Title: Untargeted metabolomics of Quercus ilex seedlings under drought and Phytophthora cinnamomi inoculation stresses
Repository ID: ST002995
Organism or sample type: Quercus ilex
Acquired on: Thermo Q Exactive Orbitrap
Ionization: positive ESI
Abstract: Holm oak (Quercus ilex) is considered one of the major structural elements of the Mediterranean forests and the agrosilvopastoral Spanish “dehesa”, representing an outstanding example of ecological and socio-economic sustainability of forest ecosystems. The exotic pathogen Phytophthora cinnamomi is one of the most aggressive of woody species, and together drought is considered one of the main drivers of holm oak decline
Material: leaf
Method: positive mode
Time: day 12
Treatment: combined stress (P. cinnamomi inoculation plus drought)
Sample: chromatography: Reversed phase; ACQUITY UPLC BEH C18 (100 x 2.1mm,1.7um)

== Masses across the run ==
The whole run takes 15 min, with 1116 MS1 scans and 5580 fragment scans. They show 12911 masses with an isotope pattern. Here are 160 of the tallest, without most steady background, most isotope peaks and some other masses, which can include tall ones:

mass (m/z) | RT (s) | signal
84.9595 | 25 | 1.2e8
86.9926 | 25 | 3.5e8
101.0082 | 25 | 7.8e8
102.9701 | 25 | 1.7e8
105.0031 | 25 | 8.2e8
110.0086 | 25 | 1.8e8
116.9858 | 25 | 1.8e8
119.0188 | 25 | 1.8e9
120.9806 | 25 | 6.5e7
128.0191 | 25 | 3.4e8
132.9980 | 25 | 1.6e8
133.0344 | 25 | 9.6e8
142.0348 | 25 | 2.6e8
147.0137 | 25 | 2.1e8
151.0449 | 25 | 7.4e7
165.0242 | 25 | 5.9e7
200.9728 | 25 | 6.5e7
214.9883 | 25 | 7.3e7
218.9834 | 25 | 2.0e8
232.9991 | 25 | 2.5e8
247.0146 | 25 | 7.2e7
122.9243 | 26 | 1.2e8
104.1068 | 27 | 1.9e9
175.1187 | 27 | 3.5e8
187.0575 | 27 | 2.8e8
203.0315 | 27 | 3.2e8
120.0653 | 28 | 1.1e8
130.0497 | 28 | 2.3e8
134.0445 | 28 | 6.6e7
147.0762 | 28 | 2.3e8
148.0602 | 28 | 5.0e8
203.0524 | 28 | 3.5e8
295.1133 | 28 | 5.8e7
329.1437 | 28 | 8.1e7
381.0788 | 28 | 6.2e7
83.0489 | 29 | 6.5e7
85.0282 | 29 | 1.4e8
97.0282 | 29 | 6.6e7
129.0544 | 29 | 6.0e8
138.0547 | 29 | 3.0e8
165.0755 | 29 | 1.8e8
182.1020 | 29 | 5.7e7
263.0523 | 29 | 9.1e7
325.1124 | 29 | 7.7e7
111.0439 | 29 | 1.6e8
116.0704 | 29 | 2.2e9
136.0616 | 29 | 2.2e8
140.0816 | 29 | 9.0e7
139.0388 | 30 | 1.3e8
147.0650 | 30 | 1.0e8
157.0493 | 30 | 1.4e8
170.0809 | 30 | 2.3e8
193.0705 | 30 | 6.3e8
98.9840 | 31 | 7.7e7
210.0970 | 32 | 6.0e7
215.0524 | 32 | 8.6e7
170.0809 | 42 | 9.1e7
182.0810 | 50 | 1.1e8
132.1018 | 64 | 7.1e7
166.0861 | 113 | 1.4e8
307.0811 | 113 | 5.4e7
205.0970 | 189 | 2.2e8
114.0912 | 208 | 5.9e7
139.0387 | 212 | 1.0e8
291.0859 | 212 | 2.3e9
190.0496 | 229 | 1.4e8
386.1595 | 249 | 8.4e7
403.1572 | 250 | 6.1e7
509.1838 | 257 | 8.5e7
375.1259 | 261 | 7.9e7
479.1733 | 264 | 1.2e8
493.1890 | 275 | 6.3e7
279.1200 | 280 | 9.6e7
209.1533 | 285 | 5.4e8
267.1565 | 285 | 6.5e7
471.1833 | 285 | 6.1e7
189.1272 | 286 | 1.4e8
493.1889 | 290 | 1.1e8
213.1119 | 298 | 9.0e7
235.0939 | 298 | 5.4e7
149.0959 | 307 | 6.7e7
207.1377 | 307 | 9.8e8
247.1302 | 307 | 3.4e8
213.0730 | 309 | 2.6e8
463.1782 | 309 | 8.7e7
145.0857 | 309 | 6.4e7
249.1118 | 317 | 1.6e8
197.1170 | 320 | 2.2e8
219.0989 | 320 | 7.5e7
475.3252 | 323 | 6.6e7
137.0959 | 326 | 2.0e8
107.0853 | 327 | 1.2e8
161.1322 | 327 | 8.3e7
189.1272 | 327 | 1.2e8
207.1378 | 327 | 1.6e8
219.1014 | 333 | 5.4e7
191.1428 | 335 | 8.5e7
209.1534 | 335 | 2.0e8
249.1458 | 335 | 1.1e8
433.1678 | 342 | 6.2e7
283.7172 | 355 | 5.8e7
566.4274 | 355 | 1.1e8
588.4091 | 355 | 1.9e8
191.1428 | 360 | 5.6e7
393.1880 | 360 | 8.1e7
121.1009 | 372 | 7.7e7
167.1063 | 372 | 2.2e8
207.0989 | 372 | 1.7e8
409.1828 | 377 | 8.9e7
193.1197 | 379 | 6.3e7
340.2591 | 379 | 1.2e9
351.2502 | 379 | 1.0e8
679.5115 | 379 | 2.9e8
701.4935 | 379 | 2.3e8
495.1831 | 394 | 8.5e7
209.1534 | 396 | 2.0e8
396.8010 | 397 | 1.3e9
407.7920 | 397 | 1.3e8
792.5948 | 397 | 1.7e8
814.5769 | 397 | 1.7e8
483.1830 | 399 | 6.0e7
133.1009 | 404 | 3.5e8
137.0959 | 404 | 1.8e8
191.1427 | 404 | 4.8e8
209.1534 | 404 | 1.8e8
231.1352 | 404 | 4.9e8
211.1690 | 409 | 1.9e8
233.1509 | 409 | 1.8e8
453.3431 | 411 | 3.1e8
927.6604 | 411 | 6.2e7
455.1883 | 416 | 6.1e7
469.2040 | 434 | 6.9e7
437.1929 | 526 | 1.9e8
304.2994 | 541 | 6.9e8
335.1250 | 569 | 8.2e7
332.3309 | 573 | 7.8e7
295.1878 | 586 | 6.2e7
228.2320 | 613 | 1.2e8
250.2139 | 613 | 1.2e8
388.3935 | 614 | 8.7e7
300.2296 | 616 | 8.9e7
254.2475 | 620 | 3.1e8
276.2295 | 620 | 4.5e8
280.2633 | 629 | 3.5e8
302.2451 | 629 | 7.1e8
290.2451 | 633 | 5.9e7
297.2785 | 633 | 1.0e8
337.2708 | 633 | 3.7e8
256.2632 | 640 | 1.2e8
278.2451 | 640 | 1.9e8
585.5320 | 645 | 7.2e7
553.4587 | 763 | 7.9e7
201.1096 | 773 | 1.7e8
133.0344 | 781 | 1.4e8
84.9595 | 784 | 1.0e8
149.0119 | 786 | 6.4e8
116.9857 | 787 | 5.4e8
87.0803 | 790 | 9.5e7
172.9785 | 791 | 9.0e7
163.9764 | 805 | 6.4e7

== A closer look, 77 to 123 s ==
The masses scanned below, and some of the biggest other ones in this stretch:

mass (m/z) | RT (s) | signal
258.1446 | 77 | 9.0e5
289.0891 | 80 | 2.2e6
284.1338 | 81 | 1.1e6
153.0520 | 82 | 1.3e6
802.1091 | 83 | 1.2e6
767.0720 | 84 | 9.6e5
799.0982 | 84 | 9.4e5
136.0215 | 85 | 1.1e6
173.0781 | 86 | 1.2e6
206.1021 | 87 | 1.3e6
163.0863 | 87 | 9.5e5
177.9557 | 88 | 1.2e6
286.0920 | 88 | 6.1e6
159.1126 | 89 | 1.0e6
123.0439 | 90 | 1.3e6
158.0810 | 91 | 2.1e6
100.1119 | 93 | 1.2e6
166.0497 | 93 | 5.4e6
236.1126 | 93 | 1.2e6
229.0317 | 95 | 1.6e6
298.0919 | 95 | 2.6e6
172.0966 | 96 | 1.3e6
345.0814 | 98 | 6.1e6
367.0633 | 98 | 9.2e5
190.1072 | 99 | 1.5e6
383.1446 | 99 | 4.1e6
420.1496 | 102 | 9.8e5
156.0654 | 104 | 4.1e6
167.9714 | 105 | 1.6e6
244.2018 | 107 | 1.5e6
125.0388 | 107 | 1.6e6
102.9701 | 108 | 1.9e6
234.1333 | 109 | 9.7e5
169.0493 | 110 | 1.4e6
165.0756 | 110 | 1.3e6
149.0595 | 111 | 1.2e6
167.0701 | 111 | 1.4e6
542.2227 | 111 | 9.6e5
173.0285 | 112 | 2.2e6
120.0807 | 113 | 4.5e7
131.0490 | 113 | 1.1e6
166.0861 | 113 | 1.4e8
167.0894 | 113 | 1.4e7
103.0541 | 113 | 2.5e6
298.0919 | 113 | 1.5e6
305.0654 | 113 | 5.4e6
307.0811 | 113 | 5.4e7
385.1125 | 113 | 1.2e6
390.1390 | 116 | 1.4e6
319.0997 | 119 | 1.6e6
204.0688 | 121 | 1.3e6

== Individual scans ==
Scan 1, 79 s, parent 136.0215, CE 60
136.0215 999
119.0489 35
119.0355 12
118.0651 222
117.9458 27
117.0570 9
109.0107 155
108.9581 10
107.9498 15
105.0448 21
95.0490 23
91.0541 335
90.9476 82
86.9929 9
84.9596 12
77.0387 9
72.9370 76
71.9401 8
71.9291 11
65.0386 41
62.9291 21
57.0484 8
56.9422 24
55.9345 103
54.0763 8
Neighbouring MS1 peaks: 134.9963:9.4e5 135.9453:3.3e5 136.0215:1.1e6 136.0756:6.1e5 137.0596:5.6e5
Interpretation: Ion formula C7H6NS+; adduct and structure open. This scan alone may not settle the call. The spectrum may be mixed.

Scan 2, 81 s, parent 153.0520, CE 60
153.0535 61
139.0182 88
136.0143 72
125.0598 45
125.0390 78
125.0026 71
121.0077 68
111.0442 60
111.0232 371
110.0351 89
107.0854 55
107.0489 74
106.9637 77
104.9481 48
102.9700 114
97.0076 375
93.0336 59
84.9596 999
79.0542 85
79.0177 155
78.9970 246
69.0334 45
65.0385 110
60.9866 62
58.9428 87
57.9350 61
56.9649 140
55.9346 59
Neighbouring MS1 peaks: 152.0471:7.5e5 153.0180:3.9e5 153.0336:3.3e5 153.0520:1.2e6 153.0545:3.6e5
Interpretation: Best ion formula, uncertain: C8H9O3+. Much of the strong signal is not assigned to this ion. The spectrum may be mixed.

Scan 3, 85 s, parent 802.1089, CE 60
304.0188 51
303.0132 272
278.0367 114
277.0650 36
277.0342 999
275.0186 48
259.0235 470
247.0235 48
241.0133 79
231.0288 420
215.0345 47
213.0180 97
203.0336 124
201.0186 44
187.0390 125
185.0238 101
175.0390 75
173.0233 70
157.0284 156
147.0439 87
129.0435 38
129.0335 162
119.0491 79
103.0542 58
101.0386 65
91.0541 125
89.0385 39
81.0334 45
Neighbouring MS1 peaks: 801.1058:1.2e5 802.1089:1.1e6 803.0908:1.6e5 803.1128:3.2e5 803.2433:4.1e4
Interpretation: [M+NH4]+ of C34H24O22; a weak lead is Pedunculagin, O=C1OCC2OC(O)C3OC(=O)c4cc(O)c(O)c(O)c4-c4c(cc(O)c(O)c4O)C(=O)OC3C2OC(=O)c2cc(O)c(O)c(O)c2-c2c1cc(O)c(O)c2O or something close to it. Confidence 0.53. Likely class: Tannins.
Ranked candidates for C34H24O22 [M+NH4]+: 0.12 Pedunculagin, O=C1OCC2OC(O)C3OC(=O)c4cc(O)c(O)c(O)c4-c4c(cc(O)c(O)c4O)C(=O)OC3C2OC(=O)c2cc(O)c(O)c(O)c2-c2c1cc(O)c(O)c2O; 0.88 other
Peak formulas, by exact mass: 277.0342: C13H9O7+; 275.0186: C13H7O7+; 259.0235: C13H7O6+; 247.0235: C12H7O6+; 231.0288: C12H7O5+; 215.0345: C12H7O4+; 203.0336: C11H7O4+; 187.0390: C11H7O3+; 175.0390: C10H7O3+; 147.0439: C9H7O2+; 129.0335: C9H5O+; 119.0491: C8H7O+; 103.0542: C8H7+; 101.0386: C8H5+; 91.0541: C7H7+; 81.0334: C5H5O+

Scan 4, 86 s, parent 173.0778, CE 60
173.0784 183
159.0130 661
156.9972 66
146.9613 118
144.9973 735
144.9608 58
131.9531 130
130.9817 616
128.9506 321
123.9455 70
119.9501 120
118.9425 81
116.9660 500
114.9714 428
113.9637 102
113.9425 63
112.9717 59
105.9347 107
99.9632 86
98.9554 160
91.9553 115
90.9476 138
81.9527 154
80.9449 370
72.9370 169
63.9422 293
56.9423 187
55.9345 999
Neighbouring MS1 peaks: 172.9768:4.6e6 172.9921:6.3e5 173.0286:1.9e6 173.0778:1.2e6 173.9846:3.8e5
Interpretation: Reads as inorganic or metal-containing ion. Confidence 0.80. The spectrum may be mixed.

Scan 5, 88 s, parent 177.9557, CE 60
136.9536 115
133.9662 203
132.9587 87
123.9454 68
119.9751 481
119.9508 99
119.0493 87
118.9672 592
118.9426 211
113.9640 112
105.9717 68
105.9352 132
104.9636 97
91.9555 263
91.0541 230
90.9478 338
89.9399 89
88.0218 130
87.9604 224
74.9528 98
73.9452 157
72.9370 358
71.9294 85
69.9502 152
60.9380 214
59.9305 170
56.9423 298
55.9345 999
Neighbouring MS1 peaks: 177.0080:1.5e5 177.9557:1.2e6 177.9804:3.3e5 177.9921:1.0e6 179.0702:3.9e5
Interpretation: Reads as inorganic or metal-containing ion. Confidence 0.80. The spectrum may be mixed.

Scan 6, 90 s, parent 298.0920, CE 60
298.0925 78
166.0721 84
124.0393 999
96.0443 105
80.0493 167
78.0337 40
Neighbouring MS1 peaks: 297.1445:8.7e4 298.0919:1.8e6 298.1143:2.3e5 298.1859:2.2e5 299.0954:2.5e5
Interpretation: Likely formula C13H15NO7 ([M+H]+, ion C13H16NO7+). Confidence 0.81.
Ranked candidates for C13H15NO7 [M+H]+: 0.14 O=C(OC1CC(O)(C(=O)O)CC(O)C1O)c1cccnc1 (in silico); 0.86 other
Peak formulas, by exact mass: 298.0925: precursor; 124.0393: C6H6NO2+; 96.0443: C5H6NO+; 80.0493: C5H6N+

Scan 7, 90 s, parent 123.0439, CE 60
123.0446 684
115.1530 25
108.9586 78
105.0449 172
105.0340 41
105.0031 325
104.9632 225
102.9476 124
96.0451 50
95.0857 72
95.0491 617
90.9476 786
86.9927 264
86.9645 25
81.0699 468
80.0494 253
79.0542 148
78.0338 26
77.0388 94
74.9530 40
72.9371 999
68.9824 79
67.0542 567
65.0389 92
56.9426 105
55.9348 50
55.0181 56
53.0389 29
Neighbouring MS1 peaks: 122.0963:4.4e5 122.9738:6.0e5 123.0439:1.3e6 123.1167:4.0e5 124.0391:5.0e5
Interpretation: Likely formula C7H6O2 ([M+H]+, ion C7H7O2+). Much of the strong signal is not assigned to this ion. The spectrum may be mixed.

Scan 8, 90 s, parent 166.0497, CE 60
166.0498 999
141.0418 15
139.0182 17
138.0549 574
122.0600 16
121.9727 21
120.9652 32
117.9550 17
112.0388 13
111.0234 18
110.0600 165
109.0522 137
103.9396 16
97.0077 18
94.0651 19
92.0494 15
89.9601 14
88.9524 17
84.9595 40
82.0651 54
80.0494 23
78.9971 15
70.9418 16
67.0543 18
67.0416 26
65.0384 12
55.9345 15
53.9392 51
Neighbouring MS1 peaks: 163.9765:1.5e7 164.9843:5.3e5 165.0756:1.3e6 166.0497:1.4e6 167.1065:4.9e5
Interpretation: Likely formula C8H7NO3 ([M+H]+, ion C8H8NO3+). Confidence 0.78.
Peak formulas, by exact mass: 166.0498: precursor; 138.0549: C7H8NO2+; 110.0600: C6H8NO+; 109.0522: C6H7NO+•; 82.0651: C5H8N+; 80.0494: C5H6N+

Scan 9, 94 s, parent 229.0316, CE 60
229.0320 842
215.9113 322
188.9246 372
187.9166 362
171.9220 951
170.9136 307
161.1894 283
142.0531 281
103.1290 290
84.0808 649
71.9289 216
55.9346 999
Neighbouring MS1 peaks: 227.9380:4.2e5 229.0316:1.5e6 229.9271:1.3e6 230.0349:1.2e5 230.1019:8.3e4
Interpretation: Reads as inorganic or metal-containing ion. Confidence 0.65.

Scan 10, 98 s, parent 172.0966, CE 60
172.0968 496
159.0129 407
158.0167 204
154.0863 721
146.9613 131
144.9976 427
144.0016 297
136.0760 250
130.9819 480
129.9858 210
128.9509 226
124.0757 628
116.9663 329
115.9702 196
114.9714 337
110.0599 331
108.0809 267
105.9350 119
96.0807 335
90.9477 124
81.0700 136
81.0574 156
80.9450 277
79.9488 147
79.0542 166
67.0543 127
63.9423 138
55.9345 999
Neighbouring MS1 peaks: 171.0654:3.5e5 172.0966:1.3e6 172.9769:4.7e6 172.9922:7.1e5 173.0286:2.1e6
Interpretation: Likely formula C8H13NO3 ([M+H]+, ion C8H14NO3+). Much of the strong signal is not assigned to this ion.

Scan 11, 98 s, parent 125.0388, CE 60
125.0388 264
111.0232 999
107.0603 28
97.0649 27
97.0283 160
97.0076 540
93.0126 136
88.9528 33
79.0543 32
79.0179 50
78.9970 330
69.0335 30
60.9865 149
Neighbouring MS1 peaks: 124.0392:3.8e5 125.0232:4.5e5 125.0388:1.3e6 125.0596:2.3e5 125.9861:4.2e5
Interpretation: Likely aluminium adduct ion: AlC2H10O4+. Confidence 0.86.

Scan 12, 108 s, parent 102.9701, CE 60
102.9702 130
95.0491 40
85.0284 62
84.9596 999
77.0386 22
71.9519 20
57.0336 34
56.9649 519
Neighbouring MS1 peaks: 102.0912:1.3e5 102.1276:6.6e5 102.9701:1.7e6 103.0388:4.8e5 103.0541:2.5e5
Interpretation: Reads as inorganic or metal-containing ion. This scan alone may not settle the call. Confidence 0.78.

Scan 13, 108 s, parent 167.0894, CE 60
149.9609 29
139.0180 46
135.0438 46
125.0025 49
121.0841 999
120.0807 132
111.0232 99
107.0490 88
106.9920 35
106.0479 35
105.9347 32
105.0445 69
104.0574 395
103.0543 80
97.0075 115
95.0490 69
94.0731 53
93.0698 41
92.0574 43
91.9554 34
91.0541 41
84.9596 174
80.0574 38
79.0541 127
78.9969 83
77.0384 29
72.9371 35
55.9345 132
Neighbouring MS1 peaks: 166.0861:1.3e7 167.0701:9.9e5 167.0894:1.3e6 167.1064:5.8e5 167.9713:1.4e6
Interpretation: Ion formula C9H12NO2+; adduct and structure open. The selected precursor is its M+1 isotope peak. The spectrum may be mixed.

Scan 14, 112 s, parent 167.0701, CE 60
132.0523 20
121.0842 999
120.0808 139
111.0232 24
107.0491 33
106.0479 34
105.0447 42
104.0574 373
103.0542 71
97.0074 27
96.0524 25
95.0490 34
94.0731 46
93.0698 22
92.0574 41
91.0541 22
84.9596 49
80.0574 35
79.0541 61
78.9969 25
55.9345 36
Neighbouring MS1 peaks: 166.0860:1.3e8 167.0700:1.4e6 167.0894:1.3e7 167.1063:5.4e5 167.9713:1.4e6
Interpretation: Low-mass fragments fit 103.0542 C8H7+, 79.0541 C6H7+. Formula: undetermined. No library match. The spectrum may be mixed.

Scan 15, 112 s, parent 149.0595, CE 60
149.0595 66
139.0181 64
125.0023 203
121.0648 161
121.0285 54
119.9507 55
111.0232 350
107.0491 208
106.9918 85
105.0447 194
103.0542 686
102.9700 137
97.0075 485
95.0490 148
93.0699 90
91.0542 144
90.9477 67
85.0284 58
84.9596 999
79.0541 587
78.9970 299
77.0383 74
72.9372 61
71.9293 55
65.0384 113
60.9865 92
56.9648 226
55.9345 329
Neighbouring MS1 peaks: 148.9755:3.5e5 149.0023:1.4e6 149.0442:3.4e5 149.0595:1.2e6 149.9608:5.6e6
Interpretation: Ion formula C9H9O2+; adduct and structure open. Possibly formed in the source. The spectrum may be mixed.

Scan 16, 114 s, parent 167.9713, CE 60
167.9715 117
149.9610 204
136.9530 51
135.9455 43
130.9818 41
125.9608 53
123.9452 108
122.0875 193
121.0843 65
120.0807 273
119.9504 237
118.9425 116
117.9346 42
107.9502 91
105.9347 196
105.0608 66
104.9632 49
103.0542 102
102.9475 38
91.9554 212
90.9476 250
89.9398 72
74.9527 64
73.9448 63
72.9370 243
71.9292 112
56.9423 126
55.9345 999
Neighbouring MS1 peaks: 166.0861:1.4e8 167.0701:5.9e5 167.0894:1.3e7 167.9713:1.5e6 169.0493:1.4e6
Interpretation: Reads as inorganic or metal-containing ion. Confidence 0.80. The spectrum may be mixed.

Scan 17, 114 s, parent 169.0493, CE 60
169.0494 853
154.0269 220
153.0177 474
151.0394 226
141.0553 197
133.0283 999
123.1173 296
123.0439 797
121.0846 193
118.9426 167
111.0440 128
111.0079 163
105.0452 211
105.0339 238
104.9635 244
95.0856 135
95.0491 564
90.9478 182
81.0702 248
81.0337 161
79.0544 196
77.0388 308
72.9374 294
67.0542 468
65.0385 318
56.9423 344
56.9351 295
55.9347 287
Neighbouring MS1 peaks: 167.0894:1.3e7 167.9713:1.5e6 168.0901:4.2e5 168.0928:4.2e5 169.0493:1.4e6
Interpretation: Neutral losses: 2 H2O to 133.0283, CH2O2 to 123.0439, CH2O2 + H2O to 105.0339, C2H2O3 to 95.0491. Low-mass fragments fit 123.0439 C7H7O2+, 111.0440 C6H7O2+, 111.0079 C5H3O3+, 95.0491 C6H7O+, 81.0702 C6H9+, 81.0337 C5H5O+, 79.0544 C6H7+, 77.0388 C6H5+, 67.0542 C5H7+, 65.0385 C5H5+. Formula: undetermined. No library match.

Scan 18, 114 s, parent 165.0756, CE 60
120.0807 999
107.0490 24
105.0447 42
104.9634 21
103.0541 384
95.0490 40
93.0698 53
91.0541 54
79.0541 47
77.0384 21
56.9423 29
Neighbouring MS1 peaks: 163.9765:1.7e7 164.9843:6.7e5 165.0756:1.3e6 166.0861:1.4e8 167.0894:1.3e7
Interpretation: Formula: undetermined. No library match. The spectrum may be mixed.

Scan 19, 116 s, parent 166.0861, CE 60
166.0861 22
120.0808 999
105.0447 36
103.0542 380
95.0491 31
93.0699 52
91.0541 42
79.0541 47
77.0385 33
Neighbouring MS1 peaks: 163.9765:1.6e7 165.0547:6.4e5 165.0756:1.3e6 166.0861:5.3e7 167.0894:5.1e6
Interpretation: Neutral formula C9H11NO2 ([M+H]+); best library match Phenylalanine, SMILES NC(Cc1ccccc1)C(=O)O. Stereochemistry is not determined.
Peak formulas, by exact mass: 166.0861: precursor; 120.0808: C8H10N+ phenylalanine immonium; 103.0542: C8H7+; 95.0491: C6H7O+; 93.0699: C7H9+ from *Cc1ccccc1; 91.0541: C7H7+ benzyl/tropylium; 79.0541: C6H7+ from *c1ccccc1

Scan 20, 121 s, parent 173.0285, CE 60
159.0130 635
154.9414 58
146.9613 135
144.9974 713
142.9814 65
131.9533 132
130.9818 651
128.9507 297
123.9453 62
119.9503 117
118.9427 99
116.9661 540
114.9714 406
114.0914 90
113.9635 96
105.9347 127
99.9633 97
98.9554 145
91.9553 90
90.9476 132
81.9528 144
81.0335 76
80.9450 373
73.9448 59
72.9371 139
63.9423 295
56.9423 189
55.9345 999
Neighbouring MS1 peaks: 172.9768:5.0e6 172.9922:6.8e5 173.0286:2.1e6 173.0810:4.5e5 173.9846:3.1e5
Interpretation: Reads as inorganic or metal-containing ion. Confidence 0.80. The spectrum may be mixed.

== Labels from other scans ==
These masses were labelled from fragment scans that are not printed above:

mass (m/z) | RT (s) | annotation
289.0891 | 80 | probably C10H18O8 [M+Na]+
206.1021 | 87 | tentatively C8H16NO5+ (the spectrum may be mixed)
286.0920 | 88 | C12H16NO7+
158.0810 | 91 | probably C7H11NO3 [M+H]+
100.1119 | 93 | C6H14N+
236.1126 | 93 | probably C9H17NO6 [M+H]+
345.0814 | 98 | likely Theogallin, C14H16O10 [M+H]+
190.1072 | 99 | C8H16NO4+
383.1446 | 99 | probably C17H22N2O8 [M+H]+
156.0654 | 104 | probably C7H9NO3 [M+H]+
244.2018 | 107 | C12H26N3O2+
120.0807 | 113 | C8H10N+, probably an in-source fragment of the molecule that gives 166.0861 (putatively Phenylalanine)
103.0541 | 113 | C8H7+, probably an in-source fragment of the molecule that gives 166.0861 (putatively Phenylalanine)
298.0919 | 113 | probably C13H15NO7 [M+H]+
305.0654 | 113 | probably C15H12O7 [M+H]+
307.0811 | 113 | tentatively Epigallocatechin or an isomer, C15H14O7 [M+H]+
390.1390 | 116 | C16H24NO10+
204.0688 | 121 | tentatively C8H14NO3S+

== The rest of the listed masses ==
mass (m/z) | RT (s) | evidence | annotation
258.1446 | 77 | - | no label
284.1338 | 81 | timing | probably [M+NH4]+ of the molecule that gives 289.0891 (C10H18O8)
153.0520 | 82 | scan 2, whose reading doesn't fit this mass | no label
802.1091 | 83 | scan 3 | tentatively Pedunculagin or an isomer, C34H24O22 [M+NH4]+
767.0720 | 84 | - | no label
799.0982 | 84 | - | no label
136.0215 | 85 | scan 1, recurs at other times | probably C7H6NS+ (the spectrum may be mixed) (perhaps background, or a peak's tail)
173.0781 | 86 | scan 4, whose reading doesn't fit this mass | no label
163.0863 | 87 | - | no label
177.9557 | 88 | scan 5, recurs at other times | probably an inorganic or metal-containing ion (perhaps background, or a peak's tail)
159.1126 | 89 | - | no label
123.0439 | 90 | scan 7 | probably C7H6O2 [M+H]+ (the spectrum may be mixed)
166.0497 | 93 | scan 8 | probably C8H7NO3 [M+H]+
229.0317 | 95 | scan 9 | probably an inorganic or metal-containing ion
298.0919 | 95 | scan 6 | probably C13H15NO7 [M+H]+
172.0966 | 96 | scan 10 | probably C8H13NO3 [M+H]+ (the spectrum may be mixed)
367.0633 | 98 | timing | probably [M+Na]+ of the molecule that gives 345.0814 (likely Theogallin)
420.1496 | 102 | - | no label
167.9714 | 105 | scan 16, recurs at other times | probably an inorganic or metal-containing ion (perhaps background, or a peak's tail)
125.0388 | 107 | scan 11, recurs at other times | probably an aluminium adduct ion (perhaps background, or a peak's tail)
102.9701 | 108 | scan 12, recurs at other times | probably an inorganic or metal-containing ion (perhaps background, or a peak's tail)
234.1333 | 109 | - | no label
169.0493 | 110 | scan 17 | no label
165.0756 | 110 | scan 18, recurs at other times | no label (perhaps background, or a peak's tail)
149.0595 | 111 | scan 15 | probably C9H9O2+ (the spectrum may be mixed)
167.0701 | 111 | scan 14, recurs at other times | no label (perhaps background, or a peak's tail)
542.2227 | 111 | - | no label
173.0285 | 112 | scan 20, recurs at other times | probably an inorganic or metal-containing ion (perhaps background, or a peak's tail)
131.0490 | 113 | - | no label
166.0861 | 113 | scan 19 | putatively Phenylalanine, C9H11NO2 [M+H]+
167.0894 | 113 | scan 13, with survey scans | probably an isotope peak of 166.0861
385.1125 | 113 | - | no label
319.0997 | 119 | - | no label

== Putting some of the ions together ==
- At 80 s, 2 masses probably come from one molecule, C10H18O8: 289.0891 [M+Na]+ and 284.1338 [M+NH4]+.
- At 98 s, 2 masses probably come from one molecule, likely Theogallin (C14H16O10): 345.0814 [M+H]+ and 367.0633 [M+Na]+.
- At 113 s, 3 masses probably come from one molecule, putatively Phenylalanine (C9H11NO2): 166.0861 [M+H]+, 103.0541 fragment and 120.0807 fragment.